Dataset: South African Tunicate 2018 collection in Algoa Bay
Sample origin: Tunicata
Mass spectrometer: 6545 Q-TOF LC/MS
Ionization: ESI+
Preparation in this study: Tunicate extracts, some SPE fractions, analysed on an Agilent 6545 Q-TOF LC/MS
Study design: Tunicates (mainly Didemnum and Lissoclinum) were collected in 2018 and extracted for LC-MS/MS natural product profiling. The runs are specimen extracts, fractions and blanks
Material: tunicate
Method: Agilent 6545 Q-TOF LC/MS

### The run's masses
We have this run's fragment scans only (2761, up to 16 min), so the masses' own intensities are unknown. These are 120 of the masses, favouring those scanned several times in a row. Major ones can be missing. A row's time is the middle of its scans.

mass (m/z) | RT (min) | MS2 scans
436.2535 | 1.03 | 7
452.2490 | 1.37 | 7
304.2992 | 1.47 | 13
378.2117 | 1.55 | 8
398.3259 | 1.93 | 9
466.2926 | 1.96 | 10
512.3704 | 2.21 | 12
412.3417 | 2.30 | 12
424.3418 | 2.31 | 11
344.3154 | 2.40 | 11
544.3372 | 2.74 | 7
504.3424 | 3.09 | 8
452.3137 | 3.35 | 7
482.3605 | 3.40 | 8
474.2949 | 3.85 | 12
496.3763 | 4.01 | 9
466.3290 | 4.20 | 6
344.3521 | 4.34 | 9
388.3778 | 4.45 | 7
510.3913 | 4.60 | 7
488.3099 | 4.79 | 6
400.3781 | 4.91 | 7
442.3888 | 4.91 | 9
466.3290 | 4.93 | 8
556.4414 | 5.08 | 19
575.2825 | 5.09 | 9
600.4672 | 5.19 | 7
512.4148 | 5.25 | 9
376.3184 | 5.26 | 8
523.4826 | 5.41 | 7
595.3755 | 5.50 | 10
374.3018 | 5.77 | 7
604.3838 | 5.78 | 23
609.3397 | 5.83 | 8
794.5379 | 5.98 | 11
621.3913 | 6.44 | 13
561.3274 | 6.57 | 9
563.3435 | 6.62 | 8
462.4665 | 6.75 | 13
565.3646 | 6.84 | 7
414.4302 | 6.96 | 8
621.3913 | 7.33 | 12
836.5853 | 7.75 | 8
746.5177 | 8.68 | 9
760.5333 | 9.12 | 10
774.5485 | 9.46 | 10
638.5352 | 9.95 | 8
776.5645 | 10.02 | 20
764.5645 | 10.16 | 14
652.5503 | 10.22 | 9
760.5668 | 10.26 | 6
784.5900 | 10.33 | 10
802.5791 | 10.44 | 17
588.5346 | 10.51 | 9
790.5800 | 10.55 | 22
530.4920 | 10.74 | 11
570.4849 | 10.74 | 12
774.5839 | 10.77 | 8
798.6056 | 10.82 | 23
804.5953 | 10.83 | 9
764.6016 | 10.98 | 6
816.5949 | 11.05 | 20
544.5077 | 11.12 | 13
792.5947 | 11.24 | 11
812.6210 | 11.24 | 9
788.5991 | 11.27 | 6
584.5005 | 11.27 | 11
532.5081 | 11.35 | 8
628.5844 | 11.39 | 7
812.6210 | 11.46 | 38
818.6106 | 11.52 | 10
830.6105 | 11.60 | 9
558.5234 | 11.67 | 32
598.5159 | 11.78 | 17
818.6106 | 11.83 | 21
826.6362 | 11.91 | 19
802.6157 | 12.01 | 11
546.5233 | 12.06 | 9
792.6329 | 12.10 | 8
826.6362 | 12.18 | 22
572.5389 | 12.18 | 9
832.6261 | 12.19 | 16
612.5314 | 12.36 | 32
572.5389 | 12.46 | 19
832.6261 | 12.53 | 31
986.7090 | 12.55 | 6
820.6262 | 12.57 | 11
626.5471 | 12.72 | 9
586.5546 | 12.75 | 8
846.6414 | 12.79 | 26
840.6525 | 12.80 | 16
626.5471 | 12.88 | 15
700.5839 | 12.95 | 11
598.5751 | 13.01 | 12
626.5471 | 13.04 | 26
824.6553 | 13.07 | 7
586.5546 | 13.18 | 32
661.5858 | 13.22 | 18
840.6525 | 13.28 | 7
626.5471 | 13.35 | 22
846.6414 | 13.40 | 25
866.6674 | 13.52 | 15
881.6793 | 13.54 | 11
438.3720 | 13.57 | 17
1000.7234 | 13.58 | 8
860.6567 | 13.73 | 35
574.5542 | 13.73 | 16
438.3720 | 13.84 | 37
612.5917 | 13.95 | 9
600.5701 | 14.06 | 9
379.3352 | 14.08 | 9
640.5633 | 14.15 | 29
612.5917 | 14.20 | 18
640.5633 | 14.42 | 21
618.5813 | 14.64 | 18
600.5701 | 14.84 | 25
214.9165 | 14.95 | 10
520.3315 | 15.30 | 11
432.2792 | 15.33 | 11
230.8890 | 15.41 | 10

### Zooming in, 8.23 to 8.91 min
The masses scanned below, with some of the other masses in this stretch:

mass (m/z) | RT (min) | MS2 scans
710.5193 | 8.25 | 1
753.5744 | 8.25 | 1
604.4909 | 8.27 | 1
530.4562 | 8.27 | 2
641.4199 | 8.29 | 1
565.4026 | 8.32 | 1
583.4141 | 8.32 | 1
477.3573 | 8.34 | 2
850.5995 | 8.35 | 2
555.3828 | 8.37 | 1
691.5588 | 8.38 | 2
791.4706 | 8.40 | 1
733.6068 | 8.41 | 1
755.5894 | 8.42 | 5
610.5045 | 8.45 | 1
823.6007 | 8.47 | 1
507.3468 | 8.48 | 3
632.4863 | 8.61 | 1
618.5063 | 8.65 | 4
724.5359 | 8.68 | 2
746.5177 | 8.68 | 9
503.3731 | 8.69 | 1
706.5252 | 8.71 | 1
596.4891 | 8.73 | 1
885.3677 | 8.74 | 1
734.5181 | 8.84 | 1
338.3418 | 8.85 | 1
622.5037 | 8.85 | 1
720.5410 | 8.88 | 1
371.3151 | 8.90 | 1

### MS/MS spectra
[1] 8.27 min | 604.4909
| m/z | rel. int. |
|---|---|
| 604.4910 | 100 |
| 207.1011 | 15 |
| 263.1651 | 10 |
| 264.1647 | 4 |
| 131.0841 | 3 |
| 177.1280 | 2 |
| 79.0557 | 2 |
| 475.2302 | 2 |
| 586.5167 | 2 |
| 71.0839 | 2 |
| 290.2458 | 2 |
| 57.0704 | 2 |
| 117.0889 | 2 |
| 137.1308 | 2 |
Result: Low-mass fragments fit 131.0841 C10H11+, 57.0704 C4H9+. No formula scored well. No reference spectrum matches.

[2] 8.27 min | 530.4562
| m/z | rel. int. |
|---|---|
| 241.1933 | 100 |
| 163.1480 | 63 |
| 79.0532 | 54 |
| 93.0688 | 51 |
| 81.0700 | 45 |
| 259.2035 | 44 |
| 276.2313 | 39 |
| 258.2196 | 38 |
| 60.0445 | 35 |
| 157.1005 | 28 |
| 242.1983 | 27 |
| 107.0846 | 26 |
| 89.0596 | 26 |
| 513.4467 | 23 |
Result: Tentative formulas, best first: C34H60NO3+ 0.77. The first would be C34H59NO3 as [M+H]+. If C34H60NO3+: peaks explained: 241.1933 C18H25+, 163.1480 C12H19+, 93.0688 C7H9+, 79.0532 C6H7+. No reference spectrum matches.

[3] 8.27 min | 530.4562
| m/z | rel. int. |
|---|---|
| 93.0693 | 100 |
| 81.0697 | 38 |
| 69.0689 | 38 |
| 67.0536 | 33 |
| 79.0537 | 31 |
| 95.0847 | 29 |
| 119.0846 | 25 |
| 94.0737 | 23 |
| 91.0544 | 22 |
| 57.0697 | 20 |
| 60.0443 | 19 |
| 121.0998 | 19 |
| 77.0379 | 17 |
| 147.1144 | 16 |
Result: Tentative formulas, best first: C34H60NO3+ 0.84. The first would be C34H59NO3 as [M+H]+. If C34H60NO3+: fragments: 95.0847 C7H11+, 93.0693 C7H9+, 81.0697 C6H9+, 79.0537 C6H7+, 69.0689 C5H9+, 67.0536 C5H7+. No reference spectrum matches.

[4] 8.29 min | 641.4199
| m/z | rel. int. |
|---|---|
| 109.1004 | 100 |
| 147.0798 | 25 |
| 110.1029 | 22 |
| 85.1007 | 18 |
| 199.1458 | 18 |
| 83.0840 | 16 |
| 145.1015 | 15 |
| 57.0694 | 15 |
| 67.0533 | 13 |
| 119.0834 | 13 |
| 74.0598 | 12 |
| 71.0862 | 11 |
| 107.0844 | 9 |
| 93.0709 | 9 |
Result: Fragments: 147.0798 C10H11O+, 109.1004 C8H13+, 85.1007 C6H13+. Tentatively Fucoxanthin, CC(=O)OC1CC(C)(C)C(=C=CC(C)=CC=CC(C)=CC=CC=C(C)C=CC=C(C)C(=O)CC23OC2(C)CC(O)CC3(C)C)C(C)(O)C1 (C42H58O6, [M+H-H2O]+). (p = 0.57). Likely class: Prenol lipids.
Possible structures for C42H58O6 [M+H-H2O]+ (probability): Fucoxanthin, CC(=O)OC1CC(C)(C)C(=C=CC(C)=CC=CC(C)=CC=CC=C(C)C=CC=C(C)C(=O)CC23OC2(C)CC(O)CC3(C)C)C(C)(O)C1, p=0.57 | not listed, p=0.43

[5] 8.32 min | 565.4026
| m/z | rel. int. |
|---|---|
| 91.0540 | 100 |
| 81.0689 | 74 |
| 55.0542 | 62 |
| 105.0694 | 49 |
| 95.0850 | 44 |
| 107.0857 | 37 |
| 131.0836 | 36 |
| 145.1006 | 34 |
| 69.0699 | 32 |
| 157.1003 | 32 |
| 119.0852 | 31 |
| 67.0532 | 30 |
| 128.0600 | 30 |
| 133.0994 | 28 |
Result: Fragment formulas: 91.0540 C7H7+, 81.0689 C6H9+, 55.0542 C4H7+. Ion formula probably C40H53O2+. (p = 0.87).
Possible structures for C40H52O2 [M+H]+ (probability): Canthaxanthin (Euglenanone), CC(C=CC=C(C)C=CC1=C(C)C(=O)CCC1(C)C)=CC=CC=C(C)C=CC=C(C)C=CC1=C(C)C(=O)CCC1(C)C, p=0.25 | CC(C=CC=C(C)C=CC1=C(C)C(=O)C(O)=CC1(C)C)=CC=CC=C(C)C=CC=C(C)C=CC1C(C)=CCCC1(C)C, p=0.04 | CC(C=CC=C(C)C=CC1=C(C)C(=O)C(O)=CC1(C)C)=CC=CC=C(C)C=CC=C(C)C=CC1=C(C)CCCC1(C)C, p=0.04 | not listed, p=0.67

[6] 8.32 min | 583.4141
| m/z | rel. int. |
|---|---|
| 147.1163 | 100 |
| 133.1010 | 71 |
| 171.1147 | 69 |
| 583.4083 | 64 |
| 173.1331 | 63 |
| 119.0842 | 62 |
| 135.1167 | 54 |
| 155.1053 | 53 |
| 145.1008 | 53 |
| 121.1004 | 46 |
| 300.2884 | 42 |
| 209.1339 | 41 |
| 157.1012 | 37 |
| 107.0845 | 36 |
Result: Assigned product ions: 147.1163 C11H15+, 133.1010 C10H13+, 119.0842 C9H11+. Ion formula probably C40H55O3+. (p = 0.57).
Possible structures for C40H54O3 [M+H]+ (probability): Adonixanthin, CC(C=CC=C(C)C=CC1=C(C)CC(O)CC1(C)C)=CC=CC=C(C)C=CC=C(C)C=CC1=C(C)C(=O)C(O)CC1(C)C, p=0.13 | not listed, p=0.87

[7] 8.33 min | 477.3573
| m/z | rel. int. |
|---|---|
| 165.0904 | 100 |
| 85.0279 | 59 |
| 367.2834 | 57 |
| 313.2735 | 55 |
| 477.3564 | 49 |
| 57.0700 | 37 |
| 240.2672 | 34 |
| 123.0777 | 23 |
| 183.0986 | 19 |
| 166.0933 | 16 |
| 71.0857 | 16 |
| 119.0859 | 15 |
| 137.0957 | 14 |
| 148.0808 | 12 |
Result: Peaks explained: 367.2834 C22H39O4+, 313.2735 C19H37O3+, 165.0904 C10H13O2+, 85.0279 C4H5O2+. Ion formula probably C29H49O5+. (p = 0.82)

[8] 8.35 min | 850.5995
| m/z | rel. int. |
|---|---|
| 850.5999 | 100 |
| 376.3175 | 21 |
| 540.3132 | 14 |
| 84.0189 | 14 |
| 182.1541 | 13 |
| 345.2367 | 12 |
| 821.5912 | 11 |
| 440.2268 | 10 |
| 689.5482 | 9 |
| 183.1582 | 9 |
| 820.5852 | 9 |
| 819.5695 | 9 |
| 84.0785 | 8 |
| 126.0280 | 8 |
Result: Neutral losses: CH2O to 820.5852. No formula scored well. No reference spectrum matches.

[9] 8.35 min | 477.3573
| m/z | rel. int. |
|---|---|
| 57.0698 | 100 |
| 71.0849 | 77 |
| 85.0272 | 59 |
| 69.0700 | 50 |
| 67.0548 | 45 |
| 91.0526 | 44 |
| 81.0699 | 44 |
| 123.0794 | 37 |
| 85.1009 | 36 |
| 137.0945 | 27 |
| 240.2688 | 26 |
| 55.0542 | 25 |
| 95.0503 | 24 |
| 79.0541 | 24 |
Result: Low-mass fragments fit 85.0272 C4H5O2+, 71.0849 C5H11+, 69.0700 C5H9+, 67.0548 C5H7+, 57.0698 C4H9+. No formula scored well. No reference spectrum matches.

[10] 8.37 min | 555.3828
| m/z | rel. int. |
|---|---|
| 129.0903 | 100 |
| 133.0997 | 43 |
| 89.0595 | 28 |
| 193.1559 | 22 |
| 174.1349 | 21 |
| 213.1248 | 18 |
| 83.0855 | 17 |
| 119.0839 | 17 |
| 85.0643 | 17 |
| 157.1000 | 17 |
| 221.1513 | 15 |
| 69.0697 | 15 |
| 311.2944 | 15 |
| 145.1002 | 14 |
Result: Low-mass fragments fit 157.1000 C12H13+, 145.1002 C11H13+, 89.0595 C4H9O2+, 83.0855 C6H11+, 69.0697 C5H9+. No formula scored well. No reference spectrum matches.

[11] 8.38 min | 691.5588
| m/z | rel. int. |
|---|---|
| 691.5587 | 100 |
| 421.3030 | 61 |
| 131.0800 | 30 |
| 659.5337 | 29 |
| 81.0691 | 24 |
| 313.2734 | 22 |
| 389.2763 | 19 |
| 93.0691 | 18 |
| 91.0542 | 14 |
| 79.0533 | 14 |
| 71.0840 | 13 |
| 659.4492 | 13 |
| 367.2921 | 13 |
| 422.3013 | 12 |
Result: Low-mass fragments fit 93.0691 C7H9+, 91.0542 C7H7+, 81.0691 C6H9+, 79.0533 C6H7+. No formula scored well. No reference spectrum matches.

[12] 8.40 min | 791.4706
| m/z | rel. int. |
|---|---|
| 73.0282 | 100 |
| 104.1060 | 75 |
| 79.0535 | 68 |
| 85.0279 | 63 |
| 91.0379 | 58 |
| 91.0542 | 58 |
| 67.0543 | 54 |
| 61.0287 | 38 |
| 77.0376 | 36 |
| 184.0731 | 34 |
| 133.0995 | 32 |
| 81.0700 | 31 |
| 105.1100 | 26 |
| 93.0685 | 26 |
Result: Low-mass fragments fit 104.1060 C5H14NO+, 91.0379 C3H7O3+, 85.0279 C4H5O2+, 79.0535 C6H7+, 73.0282 C3H5O2+. No formula scored well. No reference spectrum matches.

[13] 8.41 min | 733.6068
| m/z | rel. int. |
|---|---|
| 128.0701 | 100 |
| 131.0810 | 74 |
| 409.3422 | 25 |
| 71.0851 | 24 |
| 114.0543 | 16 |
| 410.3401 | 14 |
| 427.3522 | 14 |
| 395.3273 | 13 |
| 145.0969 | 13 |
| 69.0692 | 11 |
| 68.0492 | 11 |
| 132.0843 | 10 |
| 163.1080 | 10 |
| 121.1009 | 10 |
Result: Low-mass fragments fit 131.0810 C5H11N2O2+, 114.0543 C5H8NO2+, 71.0851 C5H11+, 69.0692 C5H9+, 68.0492 C4H6N+. No formula scored well. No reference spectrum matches.

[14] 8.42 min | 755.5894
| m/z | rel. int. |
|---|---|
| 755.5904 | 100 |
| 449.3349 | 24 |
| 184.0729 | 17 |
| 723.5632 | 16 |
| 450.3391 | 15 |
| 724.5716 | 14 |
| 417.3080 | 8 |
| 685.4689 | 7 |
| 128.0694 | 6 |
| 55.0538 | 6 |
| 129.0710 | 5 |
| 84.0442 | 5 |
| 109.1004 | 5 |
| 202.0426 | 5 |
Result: Neutral losses: CH4O to 723.5632. Low-mass fragments fit 109.1004 C8H13+, 84.0442 C4H6NO+, 55.0538 C4H7+. No formula scored well. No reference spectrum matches.

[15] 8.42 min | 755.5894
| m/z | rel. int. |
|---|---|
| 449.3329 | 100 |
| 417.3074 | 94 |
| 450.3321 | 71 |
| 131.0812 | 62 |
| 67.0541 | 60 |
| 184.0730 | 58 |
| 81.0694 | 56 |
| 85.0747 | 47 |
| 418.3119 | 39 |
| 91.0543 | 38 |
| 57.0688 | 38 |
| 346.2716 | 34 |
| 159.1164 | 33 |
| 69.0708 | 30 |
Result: Low-mass fragments fit 131.0812 C5H11N2O2+, 91.0543 C7H7+, 81.0694 C6H9+, 67.0541 C5H7+, 57.0688 C4H9+. Tentative formulas, best first: C41H79N4O8+ 0.08. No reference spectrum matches.

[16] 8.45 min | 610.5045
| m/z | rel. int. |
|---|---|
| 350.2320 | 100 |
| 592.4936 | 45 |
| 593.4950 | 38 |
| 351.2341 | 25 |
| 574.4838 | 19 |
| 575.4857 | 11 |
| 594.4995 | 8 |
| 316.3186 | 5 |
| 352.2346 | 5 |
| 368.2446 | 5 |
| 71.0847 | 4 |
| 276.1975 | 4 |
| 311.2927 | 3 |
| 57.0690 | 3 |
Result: Neutral losses: H2O to 592.4936. Fragments: 592.4936 C36H66NO5+, 574.4838 C36H64NO4+, 316.3186 C19H42NO2+. Likely formula C36H67NO6 ([M+H]+, ion C36H68NO6+). Some main peaks are unassigned, so the spectrum may be mixed.

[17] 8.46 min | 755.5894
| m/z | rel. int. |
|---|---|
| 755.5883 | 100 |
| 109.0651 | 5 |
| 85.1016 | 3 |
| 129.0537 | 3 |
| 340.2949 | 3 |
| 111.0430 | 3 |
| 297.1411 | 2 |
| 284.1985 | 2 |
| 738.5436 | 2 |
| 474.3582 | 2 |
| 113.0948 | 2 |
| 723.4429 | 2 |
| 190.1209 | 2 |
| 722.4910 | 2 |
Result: Ion formula probably C39H84N2O9P+. This ion alone may not settle the call.

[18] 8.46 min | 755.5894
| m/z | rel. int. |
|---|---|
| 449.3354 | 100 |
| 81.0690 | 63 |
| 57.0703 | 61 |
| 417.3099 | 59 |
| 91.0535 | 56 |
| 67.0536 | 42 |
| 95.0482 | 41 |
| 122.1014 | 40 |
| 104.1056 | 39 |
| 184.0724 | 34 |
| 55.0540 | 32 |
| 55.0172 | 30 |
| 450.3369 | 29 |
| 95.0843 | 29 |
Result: Low-mass fragments fit 91.0535 C7H7+, 81.0690 C6H9+, 67.0536 C5H7+, 57.0703 C4H9+, 55.0540 C4H7+. Tentative formulas, best first: C41H79N4O8+ 0.12. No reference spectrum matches.

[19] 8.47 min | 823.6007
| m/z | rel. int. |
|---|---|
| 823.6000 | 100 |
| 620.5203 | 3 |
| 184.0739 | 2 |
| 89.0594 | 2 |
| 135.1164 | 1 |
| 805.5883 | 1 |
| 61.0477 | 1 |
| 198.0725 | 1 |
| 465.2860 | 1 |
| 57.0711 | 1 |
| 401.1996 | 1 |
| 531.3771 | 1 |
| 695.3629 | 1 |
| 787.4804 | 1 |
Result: Neutral losses: H2O to 805.5883, C8H13NO5 to 620.5203. Low-mass fragments fit 135.1164 C10H15+, 89.0594 C4H9O2+. No formula scored well. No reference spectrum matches.

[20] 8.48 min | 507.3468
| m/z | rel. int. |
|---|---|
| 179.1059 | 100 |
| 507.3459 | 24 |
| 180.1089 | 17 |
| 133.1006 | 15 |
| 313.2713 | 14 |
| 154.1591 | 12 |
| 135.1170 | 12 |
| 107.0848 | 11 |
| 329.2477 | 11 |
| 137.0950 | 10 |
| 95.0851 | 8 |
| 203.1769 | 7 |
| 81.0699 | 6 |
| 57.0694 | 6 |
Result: Low-mass fragments fit 154.1591 C10H20N+, 135.1170 C10H15+, 133.1006 C10H13+, 107.0848 C8H11+, 95.0851 C7H11+. Tentative formulas, best first: C25H51N2O6S+ 0.17. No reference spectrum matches.

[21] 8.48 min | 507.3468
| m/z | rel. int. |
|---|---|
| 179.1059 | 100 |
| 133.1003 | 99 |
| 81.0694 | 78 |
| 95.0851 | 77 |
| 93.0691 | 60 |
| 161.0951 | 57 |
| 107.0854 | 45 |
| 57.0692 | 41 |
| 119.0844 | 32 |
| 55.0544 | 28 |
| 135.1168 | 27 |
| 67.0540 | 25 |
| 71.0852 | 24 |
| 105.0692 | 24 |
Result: Low-mass fragments fit 133.1003 C10H13+, 107.0854 C8H11+, 95.0851 C7H11+, 93.0691 C7H9+, 81.0694 C6H9+. No formula scored well. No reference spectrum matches. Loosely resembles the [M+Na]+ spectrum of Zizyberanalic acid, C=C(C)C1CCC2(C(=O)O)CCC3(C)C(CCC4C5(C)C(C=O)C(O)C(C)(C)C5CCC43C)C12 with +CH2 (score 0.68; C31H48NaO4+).

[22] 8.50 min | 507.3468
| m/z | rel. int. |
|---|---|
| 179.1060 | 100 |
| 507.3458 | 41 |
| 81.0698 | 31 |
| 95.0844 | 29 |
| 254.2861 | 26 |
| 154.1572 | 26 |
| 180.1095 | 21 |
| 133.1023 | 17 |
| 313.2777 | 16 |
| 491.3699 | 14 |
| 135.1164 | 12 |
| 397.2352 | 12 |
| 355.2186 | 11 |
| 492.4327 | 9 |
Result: Ion formula probably C33H47O4+. (p = 0.60)

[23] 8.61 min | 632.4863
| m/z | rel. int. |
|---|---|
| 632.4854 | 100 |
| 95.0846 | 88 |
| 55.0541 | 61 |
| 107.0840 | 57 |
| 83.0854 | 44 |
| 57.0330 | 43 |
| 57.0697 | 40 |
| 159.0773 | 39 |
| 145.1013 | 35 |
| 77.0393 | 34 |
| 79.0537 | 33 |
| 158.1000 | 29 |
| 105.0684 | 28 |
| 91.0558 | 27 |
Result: Ion formula probably C36H67NNaO6+. This ion alone may not settle the call. (p = 0.84)

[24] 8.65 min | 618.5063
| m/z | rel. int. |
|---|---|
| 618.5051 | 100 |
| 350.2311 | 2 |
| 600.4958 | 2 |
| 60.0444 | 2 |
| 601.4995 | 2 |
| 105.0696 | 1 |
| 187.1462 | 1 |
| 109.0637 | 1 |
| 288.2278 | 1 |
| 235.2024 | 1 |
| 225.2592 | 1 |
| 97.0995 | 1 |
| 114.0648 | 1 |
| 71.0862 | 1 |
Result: Neutral losses: H2O to 600.4958. Low-mass fragments fit 105.0696 C8H9+, 71.0862 C5H11+, 60.0444 C2H6NO+. No formula scored well. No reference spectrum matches.

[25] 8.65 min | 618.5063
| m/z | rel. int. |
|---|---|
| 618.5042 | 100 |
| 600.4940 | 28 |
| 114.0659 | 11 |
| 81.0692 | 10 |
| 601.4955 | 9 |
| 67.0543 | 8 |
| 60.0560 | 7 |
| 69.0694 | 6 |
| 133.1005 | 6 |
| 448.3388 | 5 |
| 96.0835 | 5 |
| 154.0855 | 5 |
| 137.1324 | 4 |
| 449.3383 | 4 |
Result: Neutral losses: H2O to 600.4940. Low-mass fragments fit 137.1324 C10H17+, 133.1005 C10H13+, 81.0692 C6H9+, 69.0694 C5H9+, 67.0543 C5H7+. Tentative formulas, best first: C33H68N3O7+ 0.09. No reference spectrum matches.

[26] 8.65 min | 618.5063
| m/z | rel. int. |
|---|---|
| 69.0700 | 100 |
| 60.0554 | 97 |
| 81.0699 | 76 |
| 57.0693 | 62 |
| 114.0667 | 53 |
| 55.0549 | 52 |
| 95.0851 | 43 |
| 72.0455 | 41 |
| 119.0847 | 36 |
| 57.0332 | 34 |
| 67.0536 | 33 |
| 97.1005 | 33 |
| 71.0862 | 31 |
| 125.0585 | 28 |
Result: Low-mass fragments fit 95.0851 C7H11+, 81.0699 C6H9+, 69.0700 C5H9+, 57.0693 C4H9+, 55.0549 C4H7+. No formula scored well. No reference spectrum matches.

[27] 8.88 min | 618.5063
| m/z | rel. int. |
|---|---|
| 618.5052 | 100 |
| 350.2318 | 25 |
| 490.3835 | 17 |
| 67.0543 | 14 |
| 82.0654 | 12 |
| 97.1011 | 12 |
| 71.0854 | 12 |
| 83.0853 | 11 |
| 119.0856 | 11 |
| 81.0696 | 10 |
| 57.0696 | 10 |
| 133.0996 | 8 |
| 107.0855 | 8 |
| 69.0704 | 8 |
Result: Low-mass fragments fit 97.1011 C7H13+, 83.0853 C6H11+, 82.0654 C5H8N+, 71.0854 C5H11+, 67.0543 C5H7+. No formula scored well. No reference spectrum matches.

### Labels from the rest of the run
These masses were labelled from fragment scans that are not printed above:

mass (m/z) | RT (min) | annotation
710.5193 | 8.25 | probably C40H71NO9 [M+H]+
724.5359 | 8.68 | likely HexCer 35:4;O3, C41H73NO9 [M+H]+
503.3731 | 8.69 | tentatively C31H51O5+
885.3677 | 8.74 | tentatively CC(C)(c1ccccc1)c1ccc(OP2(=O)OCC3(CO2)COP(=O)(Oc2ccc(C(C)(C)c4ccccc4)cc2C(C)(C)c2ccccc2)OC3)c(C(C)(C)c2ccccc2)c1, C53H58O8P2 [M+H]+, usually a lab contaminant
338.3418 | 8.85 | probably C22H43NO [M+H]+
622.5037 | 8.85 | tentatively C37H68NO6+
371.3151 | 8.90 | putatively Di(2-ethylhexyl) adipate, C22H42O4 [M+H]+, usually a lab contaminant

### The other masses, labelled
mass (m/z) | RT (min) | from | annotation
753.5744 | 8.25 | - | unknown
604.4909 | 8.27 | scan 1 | unknown
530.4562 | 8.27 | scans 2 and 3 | unknown
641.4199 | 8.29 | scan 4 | tentatively Fucoxanthin, C42H58O6 [M+H-H2O]+
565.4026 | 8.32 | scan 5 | tentatively C40H53O2+
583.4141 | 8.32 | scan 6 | tentatively C40H55O3+
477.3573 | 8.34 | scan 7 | tentatively C29H49O5+
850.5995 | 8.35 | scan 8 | unknown
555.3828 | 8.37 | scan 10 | unknown
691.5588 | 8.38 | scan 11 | unknown
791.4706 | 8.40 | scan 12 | unknown
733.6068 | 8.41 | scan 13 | unknown
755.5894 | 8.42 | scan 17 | tentatively C39H84N2O9P+
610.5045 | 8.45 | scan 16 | probably C36H67NO6 [M+H]+ (the spectrum may be mixed)
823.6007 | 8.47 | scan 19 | unknown
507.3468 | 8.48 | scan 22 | tentatively C33H47O4+
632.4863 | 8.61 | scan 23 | tentatively C36H67NNaO6+
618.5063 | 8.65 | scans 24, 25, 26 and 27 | unknown
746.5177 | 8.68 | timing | probably [M+Na]+ of the molecule that gives 724.5359 (likely HexCer 35:4;O3)
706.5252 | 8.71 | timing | probably [M+H-H2O]+ of the molecule that gives 724.5359 (likely HexCer 35:4;O3)
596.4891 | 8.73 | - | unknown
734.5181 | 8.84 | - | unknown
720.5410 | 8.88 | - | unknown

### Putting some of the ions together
- At 8.68 min, 3 masses probably come from one molecule, likely HexCer 35:4;O3 (C41H73NO9): 724.5359 [M+H]+, 746.5177 [M+Na]+ and 706.5252 [M+H-H2O]+.